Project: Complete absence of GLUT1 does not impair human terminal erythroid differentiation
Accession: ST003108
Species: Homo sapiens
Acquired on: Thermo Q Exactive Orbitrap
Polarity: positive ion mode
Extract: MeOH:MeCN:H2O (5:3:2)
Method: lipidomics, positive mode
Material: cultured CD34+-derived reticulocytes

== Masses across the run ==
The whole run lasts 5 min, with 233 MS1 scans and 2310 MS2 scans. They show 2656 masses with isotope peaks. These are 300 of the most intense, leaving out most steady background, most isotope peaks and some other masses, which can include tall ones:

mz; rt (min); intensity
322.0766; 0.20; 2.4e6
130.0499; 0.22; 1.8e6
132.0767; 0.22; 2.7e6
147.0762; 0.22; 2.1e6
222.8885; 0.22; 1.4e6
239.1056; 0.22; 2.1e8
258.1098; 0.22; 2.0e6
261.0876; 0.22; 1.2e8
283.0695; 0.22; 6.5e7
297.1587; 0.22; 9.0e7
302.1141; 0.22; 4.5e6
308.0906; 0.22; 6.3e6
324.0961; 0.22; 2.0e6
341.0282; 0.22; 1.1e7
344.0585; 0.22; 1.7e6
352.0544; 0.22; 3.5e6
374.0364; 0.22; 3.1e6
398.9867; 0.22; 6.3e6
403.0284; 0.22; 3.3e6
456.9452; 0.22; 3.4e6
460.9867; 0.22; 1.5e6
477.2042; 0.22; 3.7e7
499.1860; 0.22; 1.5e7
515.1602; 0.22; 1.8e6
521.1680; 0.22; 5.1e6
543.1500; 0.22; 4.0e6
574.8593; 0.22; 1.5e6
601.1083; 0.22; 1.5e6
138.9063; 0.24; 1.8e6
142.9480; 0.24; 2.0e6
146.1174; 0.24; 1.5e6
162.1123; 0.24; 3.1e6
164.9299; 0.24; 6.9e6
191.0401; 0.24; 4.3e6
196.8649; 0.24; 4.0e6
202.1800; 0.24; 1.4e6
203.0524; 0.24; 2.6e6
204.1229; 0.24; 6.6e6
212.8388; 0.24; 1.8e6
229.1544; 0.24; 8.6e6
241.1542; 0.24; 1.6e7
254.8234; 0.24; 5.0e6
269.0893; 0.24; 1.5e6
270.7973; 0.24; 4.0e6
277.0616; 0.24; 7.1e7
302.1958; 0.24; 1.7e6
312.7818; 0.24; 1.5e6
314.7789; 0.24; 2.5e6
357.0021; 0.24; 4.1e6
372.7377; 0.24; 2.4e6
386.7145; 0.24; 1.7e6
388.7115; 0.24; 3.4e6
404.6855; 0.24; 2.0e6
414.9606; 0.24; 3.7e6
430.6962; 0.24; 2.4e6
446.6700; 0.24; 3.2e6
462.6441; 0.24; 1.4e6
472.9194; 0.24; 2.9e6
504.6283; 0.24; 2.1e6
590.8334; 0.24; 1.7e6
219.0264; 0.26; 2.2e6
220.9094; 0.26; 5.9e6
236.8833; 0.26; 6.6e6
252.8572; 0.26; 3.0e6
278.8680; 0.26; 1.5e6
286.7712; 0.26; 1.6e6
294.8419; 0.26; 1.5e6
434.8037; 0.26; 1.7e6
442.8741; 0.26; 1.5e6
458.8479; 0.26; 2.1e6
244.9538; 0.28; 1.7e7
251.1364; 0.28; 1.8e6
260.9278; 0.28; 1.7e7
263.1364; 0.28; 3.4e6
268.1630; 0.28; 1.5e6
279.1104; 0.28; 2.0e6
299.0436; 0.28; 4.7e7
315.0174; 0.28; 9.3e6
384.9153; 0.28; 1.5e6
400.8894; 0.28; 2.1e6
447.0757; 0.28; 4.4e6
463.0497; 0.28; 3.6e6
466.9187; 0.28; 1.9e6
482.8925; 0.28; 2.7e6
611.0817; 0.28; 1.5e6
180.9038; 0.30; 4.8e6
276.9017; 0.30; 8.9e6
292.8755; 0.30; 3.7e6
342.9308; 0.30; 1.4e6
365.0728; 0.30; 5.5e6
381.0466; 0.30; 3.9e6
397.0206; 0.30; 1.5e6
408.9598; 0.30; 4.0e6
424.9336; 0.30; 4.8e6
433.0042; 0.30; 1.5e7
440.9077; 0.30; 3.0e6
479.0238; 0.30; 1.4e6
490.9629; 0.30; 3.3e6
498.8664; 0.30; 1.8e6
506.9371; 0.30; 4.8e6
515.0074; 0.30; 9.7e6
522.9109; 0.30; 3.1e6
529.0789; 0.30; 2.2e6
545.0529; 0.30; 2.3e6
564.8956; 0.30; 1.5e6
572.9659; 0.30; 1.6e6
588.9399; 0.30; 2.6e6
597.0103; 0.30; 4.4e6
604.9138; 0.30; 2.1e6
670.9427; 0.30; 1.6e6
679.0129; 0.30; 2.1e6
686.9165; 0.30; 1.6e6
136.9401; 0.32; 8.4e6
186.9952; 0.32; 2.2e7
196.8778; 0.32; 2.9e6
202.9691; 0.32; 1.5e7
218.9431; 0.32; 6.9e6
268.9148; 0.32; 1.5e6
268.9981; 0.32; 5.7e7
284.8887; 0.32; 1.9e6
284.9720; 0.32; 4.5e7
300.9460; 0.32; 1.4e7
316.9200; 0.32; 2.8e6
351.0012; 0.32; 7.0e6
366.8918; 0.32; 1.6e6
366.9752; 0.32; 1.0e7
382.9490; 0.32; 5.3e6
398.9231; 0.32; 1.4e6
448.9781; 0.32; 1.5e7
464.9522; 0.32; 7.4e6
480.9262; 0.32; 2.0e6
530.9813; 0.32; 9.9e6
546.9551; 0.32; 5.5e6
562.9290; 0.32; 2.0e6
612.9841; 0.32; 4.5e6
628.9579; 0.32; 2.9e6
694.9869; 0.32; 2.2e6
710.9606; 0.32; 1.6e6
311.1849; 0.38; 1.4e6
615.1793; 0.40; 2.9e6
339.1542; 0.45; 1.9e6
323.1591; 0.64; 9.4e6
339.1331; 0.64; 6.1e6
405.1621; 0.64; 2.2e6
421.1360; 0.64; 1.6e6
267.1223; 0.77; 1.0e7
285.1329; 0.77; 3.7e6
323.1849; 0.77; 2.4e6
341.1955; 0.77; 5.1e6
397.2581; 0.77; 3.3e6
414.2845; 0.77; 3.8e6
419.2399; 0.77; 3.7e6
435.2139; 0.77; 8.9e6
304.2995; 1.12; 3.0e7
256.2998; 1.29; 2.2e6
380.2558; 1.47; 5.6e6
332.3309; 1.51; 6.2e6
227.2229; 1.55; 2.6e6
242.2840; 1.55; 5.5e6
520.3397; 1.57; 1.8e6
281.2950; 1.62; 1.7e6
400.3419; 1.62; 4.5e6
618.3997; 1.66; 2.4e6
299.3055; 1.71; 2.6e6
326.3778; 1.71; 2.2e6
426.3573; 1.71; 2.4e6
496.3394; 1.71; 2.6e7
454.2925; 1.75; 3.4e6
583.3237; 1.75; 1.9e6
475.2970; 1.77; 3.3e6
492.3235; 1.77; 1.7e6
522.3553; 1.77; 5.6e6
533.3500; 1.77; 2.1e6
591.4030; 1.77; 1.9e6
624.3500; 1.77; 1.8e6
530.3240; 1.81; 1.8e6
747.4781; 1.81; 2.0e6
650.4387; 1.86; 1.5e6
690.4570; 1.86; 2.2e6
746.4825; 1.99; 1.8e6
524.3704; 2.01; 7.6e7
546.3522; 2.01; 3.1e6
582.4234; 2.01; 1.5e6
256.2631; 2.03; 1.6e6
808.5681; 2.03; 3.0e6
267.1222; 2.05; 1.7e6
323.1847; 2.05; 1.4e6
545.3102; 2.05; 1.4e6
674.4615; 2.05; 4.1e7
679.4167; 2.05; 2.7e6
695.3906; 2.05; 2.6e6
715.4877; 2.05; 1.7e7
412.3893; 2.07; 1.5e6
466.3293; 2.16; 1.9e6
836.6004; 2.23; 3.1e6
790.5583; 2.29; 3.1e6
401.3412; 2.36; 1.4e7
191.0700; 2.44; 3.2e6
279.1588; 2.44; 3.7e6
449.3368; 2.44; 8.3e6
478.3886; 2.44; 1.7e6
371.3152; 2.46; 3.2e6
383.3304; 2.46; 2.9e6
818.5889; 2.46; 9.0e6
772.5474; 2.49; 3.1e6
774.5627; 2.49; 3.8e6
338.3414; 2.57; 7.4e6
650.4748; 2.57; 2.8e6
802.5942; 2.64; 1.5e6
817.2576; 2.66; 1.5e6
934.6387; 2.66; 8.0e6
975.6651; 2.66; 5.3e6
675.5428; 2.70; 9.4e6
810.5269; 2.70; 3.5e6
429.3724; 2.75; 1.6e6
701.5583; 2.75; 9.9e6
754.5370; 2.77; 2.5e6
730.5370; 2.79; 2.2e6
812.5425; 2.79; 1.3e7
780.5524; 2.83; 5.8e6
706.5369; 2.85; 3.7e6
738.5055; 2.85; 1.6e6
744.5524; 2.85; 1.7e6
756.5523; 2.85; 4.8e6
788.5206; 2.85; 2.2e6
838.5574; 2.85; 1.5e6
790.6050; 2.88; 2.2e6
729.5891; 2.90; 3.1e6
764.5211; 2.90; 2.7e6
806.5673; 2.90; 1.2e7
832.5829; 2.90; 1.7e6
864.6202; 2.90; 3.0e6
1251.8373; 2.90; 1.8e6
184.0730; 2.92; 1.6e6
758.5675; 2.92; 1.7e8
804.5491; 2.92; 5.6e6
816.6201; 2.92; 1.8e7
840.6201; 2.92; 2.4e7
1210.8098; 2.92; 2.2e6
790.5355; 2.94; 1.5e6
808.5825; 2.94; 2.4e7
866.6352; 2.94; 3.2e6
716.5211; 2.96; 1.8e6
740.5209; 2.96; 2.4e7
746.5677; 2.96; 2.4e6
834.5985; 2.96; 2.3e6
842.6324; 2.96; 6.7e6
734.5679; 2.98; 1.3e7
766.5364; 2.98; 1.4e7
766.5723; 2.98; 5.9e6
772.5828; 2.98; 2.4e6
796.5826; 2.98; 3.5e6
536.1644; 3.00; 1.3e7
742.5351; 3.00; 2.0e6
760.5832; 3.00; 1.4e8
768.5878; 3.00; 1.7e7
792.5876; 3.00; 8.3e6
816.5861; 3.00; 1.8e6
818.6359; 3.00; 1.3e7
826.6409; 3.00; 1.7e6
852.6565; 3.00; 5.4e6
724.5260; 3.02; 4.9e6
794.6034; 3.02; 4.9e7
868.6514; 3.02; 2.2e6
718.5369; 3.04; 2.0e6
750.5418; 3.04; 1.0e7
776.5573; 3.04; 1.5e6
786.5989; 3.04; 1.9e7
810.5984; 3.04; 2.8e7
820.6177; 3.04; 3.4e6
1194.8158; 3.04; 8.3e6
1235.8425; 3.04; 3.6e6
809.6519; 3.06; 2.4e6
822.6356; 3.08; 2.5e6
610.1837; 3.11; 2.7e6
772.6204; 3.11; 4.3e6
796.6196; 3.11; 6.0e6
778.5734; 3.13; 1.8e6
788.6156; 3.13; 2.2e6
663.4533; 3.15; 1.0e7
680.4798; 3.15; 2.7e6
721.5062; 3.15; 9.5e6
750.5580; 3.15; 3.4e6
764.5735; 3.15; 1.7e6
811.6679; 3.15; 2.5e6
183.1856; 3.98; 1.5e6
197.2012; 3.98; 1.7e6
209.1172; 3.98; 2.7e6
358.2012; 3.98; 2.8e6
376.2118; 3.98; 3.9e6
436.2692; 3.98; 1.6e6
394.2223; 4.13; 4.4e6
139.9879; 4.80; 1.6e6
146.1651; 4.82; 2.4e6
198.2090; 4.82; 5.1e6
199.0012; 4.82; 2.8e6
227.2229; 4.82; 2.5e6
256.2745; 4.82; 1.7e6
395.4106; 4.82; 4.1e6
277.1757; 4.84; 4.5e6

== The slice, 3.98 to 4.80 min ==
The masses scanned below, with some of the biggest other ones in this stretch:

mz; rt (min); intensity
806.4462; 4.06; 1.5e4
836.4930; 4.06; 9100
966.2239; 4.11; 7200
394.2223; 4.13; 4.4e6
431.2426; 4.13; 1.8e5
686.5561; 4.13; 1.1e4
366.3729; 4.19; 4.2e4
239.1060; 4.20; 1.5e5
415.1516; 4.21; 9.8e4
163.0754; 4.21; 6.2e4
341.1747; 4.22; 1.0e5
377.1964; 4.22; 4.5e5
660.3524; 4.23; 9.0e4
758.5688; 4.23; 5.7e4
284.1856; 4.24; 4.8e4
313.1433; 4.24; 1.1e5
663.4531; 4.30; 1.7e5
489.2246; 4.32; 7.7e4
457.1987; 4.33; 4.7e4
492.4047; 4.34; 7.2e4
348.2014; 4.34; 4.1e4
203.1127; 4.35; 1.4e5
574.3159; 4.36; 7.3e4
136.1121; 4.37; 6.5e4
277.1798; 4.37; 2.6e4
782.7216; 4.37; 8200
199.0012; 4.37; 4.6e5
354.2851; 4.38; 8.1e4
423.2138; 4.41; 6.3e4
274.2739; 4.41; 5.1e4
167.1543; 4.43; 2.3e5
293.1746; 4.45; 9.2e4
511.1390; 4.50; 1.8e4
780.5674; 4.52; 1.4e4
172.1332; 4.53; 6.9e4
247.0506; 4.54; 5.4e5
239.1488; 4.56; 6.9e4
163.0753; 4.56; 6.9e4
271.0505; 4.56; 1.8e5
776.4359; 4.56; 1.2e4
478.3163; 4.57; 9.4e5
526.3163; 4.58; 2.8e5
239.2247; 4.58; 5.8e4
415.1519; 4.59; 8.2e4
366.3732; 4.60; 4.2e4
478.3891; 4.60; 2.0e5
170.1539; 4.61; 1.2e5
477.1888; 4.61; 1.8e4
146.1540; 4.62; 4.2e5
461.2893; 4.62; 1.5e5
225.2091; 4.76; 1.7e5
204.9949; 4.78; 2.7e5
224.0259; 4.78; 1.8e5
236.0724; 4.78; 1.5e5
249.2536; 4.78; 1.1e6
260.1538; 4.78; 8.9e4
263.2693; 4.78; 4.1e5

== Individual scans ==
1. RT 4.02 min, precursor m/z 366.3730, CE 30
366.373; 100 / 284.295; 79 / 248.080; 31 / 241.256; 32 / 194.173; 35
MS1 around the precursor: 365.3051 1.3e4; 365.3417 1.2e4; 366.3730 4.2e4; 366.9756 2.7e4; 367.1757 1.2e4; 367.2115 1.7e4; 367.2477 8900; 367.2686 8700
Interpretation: Best ion formula, uncertain: C24H48NO+.

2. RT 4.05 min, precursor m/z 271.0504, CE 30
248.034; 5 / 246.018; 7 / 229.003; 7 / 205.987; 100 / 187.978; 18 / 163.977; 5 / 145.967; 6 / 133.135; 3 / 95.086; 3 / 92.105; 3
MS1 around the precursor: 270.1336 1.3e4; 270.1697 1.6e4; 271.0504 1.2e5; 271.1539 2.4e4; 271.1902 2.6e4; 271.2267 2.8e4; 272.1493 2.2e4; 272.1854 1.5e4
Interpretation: Likely inorganic or metal-containing ion. Estimated probability 0.80.

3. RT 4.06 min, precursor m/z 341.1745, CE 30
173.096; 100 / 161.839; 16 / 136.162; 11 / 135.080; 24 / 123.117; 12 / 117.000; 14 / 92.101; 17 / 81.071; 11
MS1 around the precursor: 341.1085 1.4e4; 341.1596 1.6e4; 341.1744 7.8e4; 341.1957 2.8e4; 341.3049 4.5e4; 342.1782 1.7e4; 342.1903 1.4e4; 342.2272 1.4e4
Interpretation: Tentatively Bisphenol A diglycidyl ether, CC(C)(c1ccc(OCC2CO2)cc1)c1ccc(OCC2CO2)cc1 (C21H24O4, [M+H]+). Estimated probability 0.65. The spectrum may be mixed.
Structure candidates, most likely first: Bisphenol A diglycidyl ether, CC(C)(c1ccc(OCC2CO2)cc1)c1ccc(OCC2CO2)cc1 as [M+H]+, p=0.65; C#CCOc1ccc(C(C)(C)c2ccc(OCC(O)CO)cc2)cc1 as [M+H]+, p=0.05; Bisphenol A (2,3-dihydroxypropyl) glycidyl ether, CC(C)(c1ccc(OCC(O)CO)cc1)c1ccc(OCC2CO2)cc1 as [M+H-H2O]+, p=0.04; other, p=0.26
Peak assignments: 81.071 = C6H9+; 123.117 = C9H15+; 135.080 = C9H11O+; 173.096 = C12H13O+

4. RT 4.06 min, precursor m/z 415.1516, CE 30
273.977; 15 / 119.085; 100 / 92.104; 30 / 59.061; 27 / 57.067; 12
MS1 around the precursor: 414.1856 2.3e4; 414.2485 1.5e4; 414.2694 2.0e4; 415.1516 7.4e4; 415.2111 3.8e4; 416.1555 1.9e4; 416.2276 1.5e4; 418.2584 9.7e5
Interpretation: [M+K]+ of C21H28O6, probably Bisphenol A bis(2,3-dihydroxypropyl) ether, CC(C)(c1ccc(OCC(O)CO)cc1)c1ccc(OCC(O)CO)cc1. Another ion of the same compound would help confirm this. Estimated probability 0.86.
Peak assignments: 119.085 = C9H11+

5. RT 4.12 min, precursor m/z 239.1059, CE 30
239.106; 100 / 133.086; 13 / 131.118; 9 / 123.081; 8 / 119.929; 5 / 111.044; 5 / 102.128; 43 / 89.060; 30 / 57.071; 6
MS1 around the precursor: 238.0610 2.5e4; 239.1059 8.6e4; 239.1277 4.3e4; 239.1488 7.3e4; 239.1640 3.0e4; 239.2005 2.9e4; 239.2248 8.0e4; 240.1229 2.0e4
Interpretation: Best ion formula, uncertain: C8H19N2O4S+. This spectrum alone may not be enough to confirm it. Estimated probability 0.74. The spectrum may be mixed.
Structure candidates for C8H18N2O4S [M+H]+, most likely first: 4-(2-Hydroxyethyl)-1-piperazineethanesulfonic acid, O=S(=O)(O)CCN1CCN(CCO)CC1, p=0.35; other, p=0.65
Peak assignments: 57.071 = C4H9+; 89.060 = C4H9O2+; 102.128 = C6H16N+; 111.044 = C6H7O2+; 123.081 = C8H11O+; 131.118 = C6H15N2O+; 133.086 = C6H13O3+; 239.106 = C8H19N2O4S+ precursor

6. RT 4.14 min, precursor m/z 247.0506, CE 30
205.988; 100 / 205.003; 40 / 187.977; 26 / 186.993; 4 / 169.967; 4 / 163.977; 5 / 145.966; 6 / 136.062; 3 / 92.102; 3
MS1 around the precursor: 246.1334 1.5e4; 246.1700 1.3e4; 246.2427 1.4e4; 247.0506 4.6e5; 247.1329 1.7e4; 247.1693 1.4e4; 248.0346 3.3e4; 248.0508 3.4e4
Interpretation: Likely inorganic or metal-containing ion. Estimated probability 0.80.

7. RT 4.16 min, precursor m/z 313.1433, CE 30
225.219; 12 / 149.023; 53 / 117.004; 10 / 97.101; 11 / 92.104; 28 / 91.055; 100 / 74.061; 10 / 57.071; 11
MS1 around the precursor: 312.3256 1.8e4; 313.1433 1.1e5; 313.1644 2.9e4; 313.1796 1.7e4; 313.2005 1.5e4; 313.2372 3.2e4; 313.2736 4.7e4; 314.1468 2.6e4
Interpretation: [M+H]+ of C19H20O4: Benzyl butyl phthalate, CCCCOC(=O)c1ccccc1C(=O)OCc1ccccc1, or an isomer much like it. Estimated probability 0.90. Class: Benzene and substituted derivatives.
Peak assignments: 57.071 = C4H9+; 91.055 = C7H7+; 97.101 = C7H13+; 149.023 = C8H5O3+

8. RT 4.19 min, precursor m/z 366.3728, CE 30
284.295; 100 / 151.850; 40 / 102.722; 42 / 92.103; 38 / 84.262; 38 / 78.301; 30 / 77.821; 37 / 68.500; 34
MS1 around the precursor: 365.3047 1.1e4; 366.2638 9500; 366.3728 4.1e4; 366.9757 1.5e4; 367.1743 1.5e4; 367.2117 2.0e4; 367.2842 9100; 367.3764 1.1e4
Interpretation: Ion formula C24H48NO+; adduct and structure open. Some main peaks are unassigned, so the spectrum may be mixed.

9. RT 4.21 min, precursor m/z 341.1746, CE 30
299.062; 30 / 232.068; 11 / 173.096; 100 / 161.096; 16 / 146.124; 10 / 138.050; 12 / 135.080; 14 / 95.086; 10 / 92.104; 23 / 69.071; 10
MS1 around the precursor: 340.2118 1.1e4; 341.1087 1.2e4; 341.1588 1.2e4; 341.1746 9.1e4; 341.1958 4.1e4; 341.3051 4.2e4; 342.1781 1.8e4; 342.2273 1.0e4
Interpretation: [M+H]+ of C21H24O4, probably Bisphenol A diglycidyl ether, CC(C)(c1ccc(OCC2CO2)cc1)c1ccc(OCC2CO2)cc1. Estimated probability 0.81. The spectrum may be mixed.
Structure candidates, most likely first: Bisphenol A diglycidyl ether, CC(C)(c1ccc(OCC2CO2)cc1)c1ccc(OCC2CO2)cc1 as [M+H]+, p=0.81; Bisphenol A (2,3-dihydroxypropyl) glycidyl ether, CC(C)(c1ccc(OCC(O)CO)cc1)c1ccc(OCC2CO2)cc1 as [M+H-H2O]+, p=0.03; other, p=0.16
Peak assignments: 69.071 = C5H9+; 95.086 = C7H11+; 135.080 = C9H11O+; 161.096 = C11H13O+; 173.096 = C12H13O+

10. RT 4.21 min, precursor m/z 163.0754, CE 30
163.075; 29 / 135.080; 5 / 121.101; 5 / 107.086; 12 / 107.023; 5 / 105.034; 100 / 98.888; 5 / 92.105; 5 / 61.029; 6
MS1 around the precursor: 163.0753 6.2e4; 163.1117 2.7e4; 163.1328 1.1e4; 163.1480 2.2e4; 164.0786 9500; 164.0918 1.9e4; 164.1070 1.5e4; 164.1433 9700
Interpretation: Ion formula C10H11O2+; adduct and structure open. Estimated probability 1.00.
Structure candidates for C10H10O2 [M+H]+, most likely first: Allyl benzoate, C=CCOC(=O)c1ccccc1, p=0.38; Benzoylacetone, CC(=O)CC(=O)c1ccccc1, p=0.10; cyclopropyl benzoate, O=C(OC1CC1)c1ccccc1, p=0.06; other, p=0.46
Peak assignments: 61.029 = C2H5O2+; 105.034 = C7H5O+ (loss of C3H6O); 107.086 = C8H11+ (loss of C2O2); 135.080 = C9H11O+ (loss of CO); 163.075 = C10H11O2+ precursor

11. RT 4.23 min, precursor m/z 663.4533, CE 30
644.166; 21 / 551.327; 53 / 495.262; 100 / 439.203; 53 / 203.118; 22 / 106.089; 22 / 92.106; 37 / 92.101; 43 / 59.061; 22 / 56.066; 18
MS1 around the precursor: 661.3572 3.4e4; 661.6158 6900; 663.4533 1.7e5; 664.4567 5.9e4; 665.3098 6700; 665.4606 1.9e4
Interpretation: Ion formula C42H64O4P+; adduct and structure open. This scan alone may not settle the call.

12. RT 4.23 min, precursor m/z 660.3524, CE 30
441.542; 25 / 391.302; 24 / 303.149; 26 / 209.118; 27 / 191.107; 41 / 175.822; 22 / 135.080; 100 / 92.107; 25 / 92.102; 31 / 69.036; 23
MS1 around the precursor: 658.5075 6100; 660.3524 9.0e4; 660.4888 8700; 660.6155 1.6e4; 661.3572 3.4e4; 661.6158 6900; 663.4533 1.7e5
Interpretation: Best ion formula, uncertain: C39H50NO8+. Another ion of the same compound would help confirm this. Estimated probability 0.68.
Peak assignments: 135.080 = C9H11O+; 191.107 = C12H15O2+; 209.118 = C12H17O3+; 391.302 = C28H39O+

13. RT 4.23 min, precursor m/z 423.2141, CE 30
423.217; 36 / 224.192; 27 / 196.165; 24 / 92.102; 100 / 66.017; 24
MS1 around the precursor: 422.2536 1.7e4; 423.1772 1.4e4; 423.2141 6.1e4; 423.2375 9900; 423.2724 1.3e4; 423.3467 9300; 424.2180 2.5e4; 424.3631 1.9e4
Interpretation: Ion formula C24H32NaO5+; adduct and structure open. Another ion of the same compound would help confirm this. Some main peaks are unassigned, so the spectrum may be mixed. The spectrum may be mixed.

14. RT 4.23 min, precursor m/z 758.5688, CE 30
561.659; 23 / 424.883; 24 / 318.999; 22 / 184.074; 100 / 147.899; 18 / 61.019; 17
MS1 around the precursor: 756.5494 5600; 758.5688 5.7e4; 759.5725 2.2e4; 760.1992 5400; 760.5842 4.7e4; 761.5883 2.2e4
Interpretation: Level 3: PC 34:2 | C42H80NO8P | [M+H]+. Sum composition; the individual chains are not resolved.
Peak assignments: 184.074 = C5H15NO4P+

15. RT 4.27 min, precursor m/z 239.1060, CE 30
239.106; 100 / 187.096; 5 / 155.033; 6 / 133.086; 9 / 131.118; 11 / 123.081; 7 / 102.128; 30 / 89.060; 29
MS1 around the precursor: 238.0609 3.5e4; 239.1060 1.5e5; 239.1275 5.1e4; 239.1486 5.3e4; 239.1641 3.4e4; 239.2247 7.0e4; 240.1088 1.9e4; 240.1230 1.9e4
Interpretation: Best ion formula, uncertain: C8H19N2O4S+. This spectrum alone may not be enough to confirm it. Estimated probability 0.74. The spectrum may be mixed.
Structure candidates for C8H18N2O4S [M+H]+, most likely first: 4-(2-Hydroxyethyl)-1-piperazineethanesulfonic acid, O=S(=O)(O)CCN1CCN(CCO)CC1, p=0.35; other, p=0.65
Peak assignments: 89.060 = C4H9O2+; 102.128 = C6H16N+; 123.081 = C8H11O+; 131.118 = C6H15N2O+; 133.086 = C6H13O3+; 239.106 = C8H19N2O4S+ precursor

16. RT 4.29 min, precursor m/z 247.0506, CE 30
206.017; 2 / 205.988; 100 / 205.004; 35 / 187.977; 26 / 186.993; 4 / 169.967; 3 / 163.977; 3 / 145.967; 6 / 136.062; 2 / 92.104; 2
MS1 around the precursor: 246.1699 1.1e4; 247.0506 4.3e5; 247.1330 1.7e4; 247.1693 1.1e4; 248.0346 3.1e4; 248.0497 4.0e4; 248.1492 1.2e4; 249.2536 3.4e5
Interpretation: Likely inorganic or metal-containing ion. Estimated probability 0.80.

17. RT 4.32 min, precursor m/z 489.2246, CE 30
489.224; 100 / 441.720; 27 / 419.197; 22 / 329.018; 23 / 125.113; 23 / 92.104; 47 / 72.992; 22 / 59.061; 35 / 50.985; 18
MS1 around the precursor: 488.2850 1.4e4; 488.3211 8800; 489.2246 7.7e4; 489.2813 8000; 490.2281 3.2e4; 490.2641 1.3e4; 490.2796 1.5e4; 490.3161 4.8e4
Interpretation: Ion formula C28H34NaO6+; adduct and structure open. Another ion of the same compound would help confirm this.

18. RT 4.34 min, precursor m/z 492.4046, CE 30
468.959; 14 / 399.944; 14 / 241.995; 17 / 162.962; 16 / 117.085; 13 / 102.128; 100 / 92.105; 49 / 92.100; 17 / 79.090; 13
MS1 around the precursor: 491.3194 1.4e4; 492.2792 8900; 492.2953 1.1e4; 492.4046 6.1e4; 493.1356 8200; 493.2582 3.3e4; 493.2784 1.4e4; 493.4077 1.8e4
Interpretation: Best ion formula, uncertain: C30H54NO4+. Some main peaks are unassigned, so the spectrum may be mixed.

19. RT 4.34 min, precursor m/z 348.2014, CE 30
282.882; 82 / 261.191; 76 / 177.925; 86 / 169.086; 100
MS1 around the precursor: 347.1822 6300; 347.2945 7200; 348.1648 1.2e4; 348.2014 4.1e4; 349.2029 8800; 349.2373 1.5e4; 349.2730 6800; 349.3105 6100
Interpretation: Best ion formula, uncertain: C16H30NO7+.

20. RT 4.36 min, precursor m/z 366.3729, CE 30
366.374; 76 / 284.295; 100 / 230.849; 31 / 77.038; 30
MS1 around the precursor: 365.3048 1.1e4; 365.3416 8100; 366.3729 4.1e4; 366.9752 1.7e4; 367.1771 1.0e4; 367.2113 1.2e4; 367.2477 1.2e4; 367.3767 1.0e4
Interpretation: Ion formula C24H48NO+; adduct and structure open. Estimated probability 0.93.
Structure candidates for C24H47NO [M+H]+, most likely first: N-cyclohexyloctadecanamide, CCCCCCCCCCCCCCCCCC(=O)NC1CCCCC1, p=0.14; N-(3-ethylcyclobutyl)octadecanamide, CCCCCCCCCCCCCCCCCC(=O)NC1CC(CC)C1, p=0.03; other, p=0.83
Peak assignments: 284.295 = C18H38NO+ (loss of C6H10); 366.374 = C24H48NO+ precursor

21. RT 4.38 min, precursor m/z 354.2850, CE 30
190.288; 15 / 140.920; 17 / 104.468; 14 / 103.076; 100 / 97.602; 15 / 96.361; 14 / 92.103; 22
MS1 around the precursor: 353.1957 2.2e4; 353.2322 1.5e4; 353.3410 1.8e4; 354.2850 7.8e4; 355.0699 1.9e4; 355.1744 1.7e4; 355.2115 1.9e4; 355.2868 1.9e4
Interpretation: Best ion formula, uncertain: C17H40NO6+. Estimated probability 0.69. Class: Organooxygen compounds. This scan alone may not settle the call.
Structure candidates for C17H36O6 [M+NH4]+, most likely first: CCCCCCOCCOCCOCCOCCOCCOC, p=0.14; other, p=0.86
Peak assignments: 103.076 = C5H11O2+

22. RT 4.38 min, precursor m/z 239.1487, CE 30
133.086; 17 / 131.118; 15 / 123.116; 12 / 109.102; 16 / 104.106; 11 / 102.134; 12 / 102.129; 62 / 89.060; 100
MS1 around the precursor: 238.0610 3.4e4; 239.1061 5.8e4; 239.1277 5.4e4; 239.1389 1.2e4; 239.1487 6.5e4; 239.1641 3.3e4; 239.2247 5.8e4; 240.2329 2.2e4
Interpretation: Tentatively pentaethylene glycol, OCCOCCOCCOCCOCCO (C10H22O6, [M+H]+). Estimated probability 0.69. The spectrum may be mixed.
Structure candidates for C10H22O6 [M+H]+, most likely first: pentaethylene glycol, OCCOCCOCCOCCOCCO, p=0.69; other, p=0.31
Peak assignments: 89.060 = C4H9O2+; 109.102 = C8H13+; 133.086 = C6H13O3+

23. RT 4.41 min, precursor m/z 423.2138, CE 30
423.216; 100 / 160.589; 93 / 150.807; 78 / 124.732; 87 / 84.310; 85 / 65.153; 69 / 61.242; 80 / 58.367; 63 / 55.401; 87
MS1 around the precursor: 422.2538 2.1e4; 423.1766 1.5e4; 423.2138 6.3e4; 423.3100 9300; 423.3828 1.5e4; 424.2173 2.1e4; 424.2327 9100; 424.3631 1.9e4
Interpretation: Ion formula C24H32NaO5+; adduct and structure open. Another ion of the same compound would help confirm this. Some main peaks are unassigned, so the spectrum may be mixed. The spectrum may be mixed.

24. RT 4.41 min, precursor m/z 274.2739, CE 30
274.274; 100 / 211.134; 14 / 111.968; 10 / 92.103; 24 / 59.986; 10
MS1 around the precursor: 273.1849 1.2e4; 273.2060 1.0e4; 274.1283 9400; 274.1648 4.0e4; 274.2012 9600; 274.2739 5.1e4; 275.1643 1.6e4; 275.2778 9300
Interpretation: Best ion formula, uncertain: C16H36NO2+. The spectrum may be mixed.

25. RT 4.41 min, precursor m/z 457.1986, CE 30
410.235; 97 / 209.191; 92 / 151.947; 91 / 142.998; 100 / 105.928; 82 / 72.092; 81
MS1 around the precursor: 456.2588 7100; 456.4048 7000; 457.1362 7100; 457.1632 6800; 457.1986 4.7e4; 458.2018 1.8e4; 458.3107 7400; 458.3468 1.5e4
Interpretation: Ion formula C24H34KO6+; adduct and structure open. Another ion of the same compound would help confirm this. Some main peaks are unassigned, so the spectrum may be mixed.

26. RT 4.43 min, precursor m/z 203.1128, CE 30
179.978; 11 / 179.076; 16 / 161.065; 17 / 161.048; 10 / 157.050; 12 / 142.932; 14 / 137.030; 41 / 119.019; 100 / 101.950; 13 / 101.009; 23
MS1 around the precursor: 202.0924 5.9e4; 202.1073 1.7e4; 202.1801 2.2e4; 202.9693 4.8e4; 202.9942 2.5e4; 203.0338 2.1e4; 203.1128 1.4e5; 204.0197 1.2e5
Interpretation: Probably not a sample metabolite as such: magnesium adduct ion, MgC8H19O4+. Estimated probability 0.80. The spectrum may be mixed.

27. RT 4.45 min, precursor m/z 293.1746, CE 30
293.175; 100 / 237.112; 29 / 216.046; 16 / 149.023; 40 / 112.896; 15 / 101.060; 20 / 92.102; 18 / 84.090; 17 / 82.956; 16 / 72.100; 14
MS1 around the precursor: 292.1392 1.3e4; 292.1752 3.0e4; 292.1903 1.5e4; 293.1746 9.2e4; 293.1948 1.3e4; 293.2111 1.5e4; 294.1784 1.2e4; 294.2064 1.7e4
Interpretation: Best ion formula, uncertain: C17H25O4+. This scan alone may not settle the call.

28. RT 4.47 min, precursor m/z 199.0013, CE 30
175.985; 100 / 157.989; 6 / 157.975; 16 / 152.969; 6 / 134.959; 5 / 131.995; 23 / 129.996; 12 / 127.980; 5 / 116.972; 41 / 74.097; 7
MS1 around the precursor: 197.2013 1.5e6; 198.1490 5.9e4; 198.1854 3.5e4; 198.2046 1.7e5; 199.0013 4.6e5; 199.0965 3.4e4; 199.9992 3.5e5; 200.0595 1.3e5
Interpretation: Likely inorganic or metal-containing ion. Estimated probability 0.80.

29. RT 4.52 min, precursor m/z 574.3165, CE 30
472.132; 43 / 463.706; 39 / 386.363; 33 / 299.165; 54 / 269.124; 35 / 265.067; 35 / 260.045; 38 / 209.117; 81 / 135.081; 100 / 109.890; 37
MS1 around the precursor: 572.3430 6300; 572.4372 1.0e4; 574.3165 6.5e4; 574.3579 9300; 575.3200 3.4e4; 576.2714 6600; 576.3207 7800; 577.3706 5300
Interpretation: Ion formula C35H44NO6+; adduct and structure open. This scan alone may not settle the call.

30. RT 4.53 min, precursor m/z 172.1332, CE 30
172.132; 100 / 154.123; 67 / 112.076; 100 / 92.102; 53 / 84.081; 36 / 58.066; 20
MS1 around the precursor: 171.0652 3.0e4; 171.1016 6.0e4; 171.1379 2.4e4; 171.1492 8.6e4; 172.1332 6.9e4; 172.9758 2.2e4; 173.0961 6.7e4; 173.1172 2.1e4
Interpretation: C9H18NO2+; most likely C9H17NO2 as [M+H]+. No structure assigned. Estimated probability 0.94.
Peak assignments: 58.066 = C3H8N+; 84.081 = C5H10N+ (loss of C4H8O2); 112.076 = C6H10NO+ (loss of C3H8O); 154.123 = C9H16NO+ (loss of H2O); 172.132 = C9H18NO2+ precursor

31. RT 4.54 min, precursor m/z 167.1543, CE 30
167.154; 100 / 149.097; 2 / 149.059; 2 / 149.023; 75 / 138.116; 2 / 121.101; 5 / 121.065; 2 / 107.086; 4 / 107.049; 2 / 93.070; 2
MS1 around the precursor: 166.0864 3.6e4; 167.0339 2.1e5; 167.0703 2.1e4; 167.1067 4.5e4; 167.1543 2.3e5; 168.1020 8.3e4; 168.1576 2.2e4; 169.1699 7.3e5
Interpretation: Best ion formula, uncertain: C10H19N2+. This spectrum alone may not be enough to confirm it. The spectrum may be mixed.

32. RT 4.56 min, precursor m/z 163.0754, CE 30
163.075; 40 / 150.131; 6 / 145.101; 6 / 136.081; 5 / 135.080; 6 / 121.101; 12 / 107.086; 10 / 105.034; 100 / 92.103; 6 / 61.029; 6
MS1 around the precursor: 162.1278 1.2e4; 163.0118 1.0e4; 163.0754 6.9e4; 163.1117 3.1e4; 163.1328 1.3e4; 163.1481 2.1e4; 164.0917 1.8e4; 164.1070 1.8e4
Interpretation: Ion formula C10H11O2+; adduct and structure open. This scan alone may not settle the call. Estimated probability 0.98. The spectrum may be mixed.
Structure candidates for C10H10O2 [M+H]+, most likely first: Allyl benzoate, C=CCOC(=O)c1ccccc1, p=0.39; Benzoylacetone, CC(=O)CC(=O)c1ccccc1, p=0.08; 1-(7-methoxycyclohepta-1,3,4,6-tetraen-1-yl)ethanone, COC1=CC=C=CC=C1C(C)=O, p=0.07; other, p=0.46
Peak assignments: 61.029 = C2H5O2+; 105.034 = C7H5O+ (loss of C3H6O); 107.086 = C8H11+ (loss of C2O2); 135.080 = C9H11O+ (loss of CO); 163.075 = C10H11O2+ precursor

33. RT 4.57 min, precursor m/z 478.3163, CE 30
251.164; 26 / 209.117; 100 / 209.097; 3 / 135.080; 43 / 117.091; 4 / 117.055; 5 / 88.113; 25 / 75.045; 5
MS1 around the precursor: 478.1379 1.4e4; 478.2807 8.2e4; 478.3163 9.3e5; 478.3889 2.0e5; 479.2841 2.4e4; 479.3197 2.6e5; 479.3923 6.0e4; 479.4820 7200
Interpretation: Best ion formula, uncertain: C27H44NO6+. Estimated probability 0.81. Class: Benzene and substituted derivatives.
Peak assignments: 75.045 = C3H7O2+; 117.055 = C5H9O3+; 117.091 = C6H13O2+; 135.080 = C9H11O+; 209.117 = C12H17O3+; 251.164 = C15H23O3+

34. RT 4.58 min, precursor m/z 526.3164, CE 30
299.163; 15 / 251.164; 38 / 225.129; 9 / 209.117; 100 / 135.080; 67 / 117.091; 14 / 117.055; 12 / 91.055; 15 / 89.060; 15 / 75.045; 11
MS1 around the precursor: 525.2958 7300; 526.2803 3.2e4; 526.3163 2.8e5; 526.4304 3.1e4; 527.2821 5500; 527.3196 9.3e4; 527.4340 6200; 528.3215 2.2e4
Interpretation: C31H44NO6+; most likely C31H40O6 as [M+NH4]+. No structure assigned. Estimated probability 0.93.
Structure candidates for C31H40O6 [M+NH4]+, most likely first: CC(C)OCC(O)COc1ccc(C(C)(C)c2ccc(OCC(O)COCc3ccccc3)cc2)cc1 (in silico), p=0.21; other, p=0.79
Peak assignments: 75.045 = C3H7O2+; 91.055 = C7H7+; 117.055 = C5H9O3+; 117.091 = C6H13O2+; 135.080 = C9H11O+; 209.117 = C12H17O3+; 225.129 = C16H17O+

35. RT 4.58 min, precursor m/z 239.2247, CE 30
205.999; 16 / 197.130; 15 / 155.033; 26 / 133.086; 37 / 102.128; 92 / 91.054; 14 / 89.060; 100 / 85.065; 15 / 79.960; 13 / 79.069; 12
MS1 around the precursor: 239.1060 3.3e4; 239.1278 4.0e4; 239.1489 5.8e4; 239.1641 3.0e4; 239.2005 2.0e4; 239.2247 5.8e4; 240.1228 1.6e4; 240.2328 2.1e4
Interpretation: No formula scored well. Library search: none. The spectrum may be mixed.

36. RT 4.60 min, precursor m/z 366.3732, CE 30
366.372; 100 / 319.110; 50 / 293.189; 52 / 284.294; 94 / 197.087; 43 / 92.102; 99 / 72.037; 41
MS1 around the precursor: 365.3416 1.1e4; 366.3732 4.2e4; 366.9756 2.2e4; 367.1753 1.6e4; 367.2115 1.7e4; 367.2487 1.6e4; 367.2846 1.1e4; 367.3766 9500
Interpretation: Best ion formula, uncertain: C24H48NO+. This scan alone may not settle the call. Some main peaks are unassigned, so the spectrum may be mixed.

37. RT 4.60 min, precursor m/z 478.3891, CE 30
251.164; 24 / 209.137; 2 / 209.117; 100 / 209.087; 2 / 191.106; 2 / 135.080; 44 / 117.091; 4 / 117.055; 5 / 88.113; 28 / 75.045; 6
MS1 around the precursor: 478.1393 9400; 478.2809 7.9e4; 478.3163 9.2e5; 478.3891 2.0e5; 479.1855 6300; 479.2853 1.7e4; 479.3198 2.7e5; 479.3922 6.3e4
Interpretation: Best ion formula, uncertain: C29H52NO4+. Estimated probability 0.62. The spectrum may be mixed.
Peak assignments: 75.045 = C3H7O2+; 88.113 = C5H14N+; 117.055 = C5H9O3+; 117.091 = C6H13O2+; 135.080 = C9H11O+; 209.117 = C12H17O3+

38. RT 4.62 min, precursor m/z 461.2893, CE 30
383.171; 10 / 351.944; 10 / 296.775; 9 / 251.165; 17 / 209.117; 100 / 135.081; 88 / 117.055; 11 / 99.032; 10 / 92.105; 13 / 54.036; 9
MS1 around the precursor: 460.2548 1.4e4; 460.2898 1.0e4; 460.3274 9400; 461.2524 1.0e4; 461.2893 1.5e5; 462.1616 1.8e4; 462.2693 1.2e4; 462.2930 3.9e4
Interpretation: Tentatively CC(C)OCC(O)COc1ccc(C(C)(C)c2ccc(OCC(O)COC(C)C)cc2)cc1 (C27H40O6, [M+H]+). Estimated probability 0.56. Class: Benzene and substituted derivatives.
Structure candidates for C27H40O6 [M+H]+, most likely first: CC(C)OCC(O)COc1ccc(C(C)(C)c2ccc(OCC(O)COC(C)C)cc2)cc1, p=0.56; other, p=0.44
Peak assignments: 117.055 = C5H9O3+; 135.081 = C9H11O+; 209.117 = C12H17O3+; 251.165 = C15H23O3+

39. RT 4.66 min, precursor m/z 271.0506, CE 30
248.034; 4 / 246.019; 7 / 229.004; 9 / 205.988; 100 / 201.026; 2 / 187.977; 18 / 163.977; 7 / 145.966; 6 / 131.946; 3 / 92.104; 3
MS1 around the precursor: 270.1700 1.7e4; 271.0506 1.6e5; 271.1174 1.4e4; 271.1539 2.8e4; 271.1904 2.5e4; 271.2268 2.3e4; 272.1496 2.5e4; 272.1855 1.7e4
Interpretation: Likely inorganic or metal-containing ion. Estimated probability 0.80.

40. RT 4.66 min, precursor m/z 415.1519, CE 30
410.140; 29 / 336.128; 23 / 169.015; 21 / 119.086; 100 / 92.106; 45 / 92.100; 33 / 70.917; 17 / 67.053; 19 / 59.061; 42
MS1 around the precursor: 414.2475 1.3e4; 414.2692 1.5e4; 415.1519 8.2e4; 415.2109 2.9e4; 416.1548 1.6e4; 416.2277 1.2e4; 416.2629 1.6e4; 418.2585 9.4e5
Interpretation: Ion formula C21H28KO6+; adduct and structure open. Another ion of the same compound would help confirm this. Some main peaks are unassigned, so the spectrum may be mixed.

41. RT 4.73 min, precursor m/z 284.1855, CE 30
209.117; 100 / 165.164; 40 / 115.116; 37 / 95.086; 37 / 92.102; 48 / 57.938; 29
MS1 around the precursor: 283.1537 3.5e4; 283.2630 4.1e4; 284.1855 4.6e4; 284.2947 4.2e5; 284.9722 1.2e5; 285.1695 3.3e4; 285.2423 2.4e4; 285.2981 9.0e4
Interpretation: Best ion formula, uncertain: C15H26NO4+. Estimated probability 0.74. The spectrum may be mixed.
Peak assignments: 95.086 = C7H11+; 165.164 = C12H21+; 209.117 = C12H17O3+ (loss of C3H9NO)

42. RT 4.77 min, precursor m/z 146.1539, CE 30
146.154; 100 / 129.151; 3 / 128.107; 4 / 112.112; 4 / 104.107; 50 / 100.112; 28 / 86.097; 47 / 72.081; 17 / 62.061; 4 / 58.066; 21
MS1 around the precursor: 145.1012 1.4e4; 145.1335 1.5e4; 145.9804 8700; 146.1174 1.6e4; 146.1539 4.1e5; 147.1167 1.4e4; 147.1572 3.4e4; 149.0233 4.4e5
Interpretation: C8H20NO+; most likely C8H19NO as [M+H]+. No structure assigned. Estimated probability 0.90. Class: Organonitrogen compounds.
Structure candidates for C8H19NO [M+H]+, most likely first: N-ethyl-N-propylpropan-1-amine oxide, CCC[N+]([O-])(CC)CCC, p=0.31; CCCC[N+](C)([O-])CCC (in silico), p=0.06; other, p=0.63
Peak assignments: 58.066 = C3H8N+ (loss of C5H12O); 62.061 = C2H8NO+ (loss of C6H12); 72.081 = C4H10N+ (loss of C4H10O); 86.097 = C5H12N+ (loss of C3H8O); 100.112 = C6H14N+ (loss of C2H6O); 104.107 = C5H14NO+ (loss of C3H6); 112.112 = C7H14N+; 146.154 = C8H20NO+ precursor

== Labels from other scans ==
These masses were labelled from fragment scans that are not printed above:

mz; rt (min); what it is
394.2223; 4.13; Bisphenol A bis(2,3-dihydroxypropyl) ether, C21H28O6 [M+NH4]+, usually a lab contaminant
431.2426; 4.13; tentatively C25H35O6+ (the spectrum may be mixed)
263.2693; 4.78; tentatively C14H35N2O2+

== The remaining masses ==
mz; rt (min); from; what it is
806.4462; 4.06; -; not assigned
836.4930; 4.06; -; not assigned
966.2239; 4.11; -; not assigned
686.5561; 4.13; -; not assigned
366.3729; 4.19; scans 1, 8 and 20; tentatively C24H48NO+
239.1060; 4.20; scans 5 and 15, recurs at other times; tentatively C8H19N2O4S+ (the spectrum may be mixed) (perhaps background, or a peak's tail)
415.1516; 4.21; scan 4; likely Bisphenol A bis(2,3-dihydroxypropyl) ether, C21H28O6 [M+K]+, usually a lab contaminant
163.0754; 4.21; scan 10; C10H11O2+
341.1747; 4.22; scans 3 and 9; likely Bisphenol A diglycidyl ether, C21H24O4 [M+H]+ (the spectrum may be mixed), usually a lab contaminant
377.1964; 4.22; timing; probably [M+H]+ of the molecule that gives 394.2223 (Bisphenol A bis(2,3-dihydroxypropyl) ether), usually a lab contaminant
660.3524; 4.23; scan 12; tentatively C39H50NO8+
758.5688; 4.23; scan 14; PC 34:2, C42H80NO8P [M+H]+
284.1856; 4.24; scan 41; tentatively C15H26NO4+ (the spectrum may be mixed)
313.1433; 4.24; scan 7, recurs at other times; Benzyl butyl phthalate or an isomer, C19H20O4 [M+H]+, usually a lab contaminant (perhaps background, or a peak's tail)
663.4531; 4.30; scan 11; probably C42H64O4P+
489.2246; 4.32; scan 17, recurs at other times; probably C28H34NaO6+ (perhaps background, or a peak's tail)
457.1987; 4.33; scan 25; probably C24H34KO6+ (the spectrum may be mixed)
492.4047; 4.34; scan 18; tentatively C30H54NO4+ (the spectrum may be mixed)
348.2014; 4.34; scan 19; tentatively C16H30NO7+
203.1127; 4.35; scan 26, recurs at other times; probably a magnesium adduct ion (perhaps background, or a peak's tail)
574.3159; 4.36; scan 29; probably C35H44NO6+
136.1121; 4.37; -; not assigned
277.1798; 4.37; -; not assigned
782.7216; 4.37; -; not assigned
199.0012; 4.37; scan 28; probably an inorganic or metal-containing ion
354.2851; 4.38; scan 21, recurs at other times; tentatively C17H40NO6+ (perhaps background, or a peak's tail)
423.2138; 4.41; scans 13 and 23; probably C24H32NaO5+ (the spectrum may be mixed)
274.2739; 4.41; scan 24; tentatively C16H36NO2+ (the spectrum may be mixed)
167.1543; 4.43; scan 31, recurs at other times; tentatively C10H19N2+ (the spectrum may be mixed) (perhaps background, or a peak's tail)
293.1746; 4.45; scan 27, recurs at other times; tentatively C17H25O4+ (perhaps background, or a peak's tail)
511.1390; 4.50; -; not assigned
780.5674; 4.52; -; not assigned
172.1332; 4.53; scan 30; probably C9H17NO2 [M+H]+
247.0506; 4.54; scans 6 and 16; probably an inorganic or metal-containing ion
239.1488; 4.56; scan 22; tentatively pentaethylene glycol, C10H22O6 [M+H]+ (the spectrum may be mixed), usually a lab contaminant
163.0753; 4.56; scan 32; probably C10H11O2+ (the spectrum may be mixed)
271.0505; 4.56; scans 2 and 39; probably an inorganic or metal-containing ion
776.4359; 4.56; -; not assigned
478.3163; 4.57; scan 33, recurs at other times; tentatively C27H44NO6+ (perhaps background, or a peak's tail)
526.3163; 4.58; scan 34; probably C31H40O6 [M+NH4]+
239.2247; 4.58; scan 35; not assigned
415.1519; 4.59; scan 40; probably C21H28KO6+ (the spectrum may be mixed)
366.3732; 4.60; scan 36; tentatively C24H48NO+ (the spectrum may be mixed)
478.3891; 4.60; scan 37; tentatively C29H52NO4+ (the spectrum may be mixed)
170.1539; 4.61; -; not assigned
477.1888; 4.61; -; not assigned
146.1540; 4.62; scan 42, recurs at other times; probably C8H19NO [M+H]+ (perhaps background, or a peak's tail)
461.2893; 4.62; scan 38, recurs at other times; tentatively CC(C)OCC(O)COc1ccc(C(C)(C)c2ccc(OCC(O)COC(C)C)cc2)cc1, C27H40O6 [M+H]+, usually a lab contaminant (perhaps background, or a peak's tail)
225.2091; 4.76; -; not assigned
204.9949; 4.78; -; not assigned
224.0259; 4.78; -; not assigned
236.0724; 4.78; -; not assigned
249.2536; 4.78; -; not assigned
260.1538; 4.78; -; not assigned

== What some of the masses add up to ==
- At 4.13 min, 2 masses probably come from one molecule, Bisphenol A bis(2,3-dihydroxypropyl) ether (C21H28O6), usually a lab contaminant: 394.2223 [M+NH4]+ and 377.1964 [M+H]+.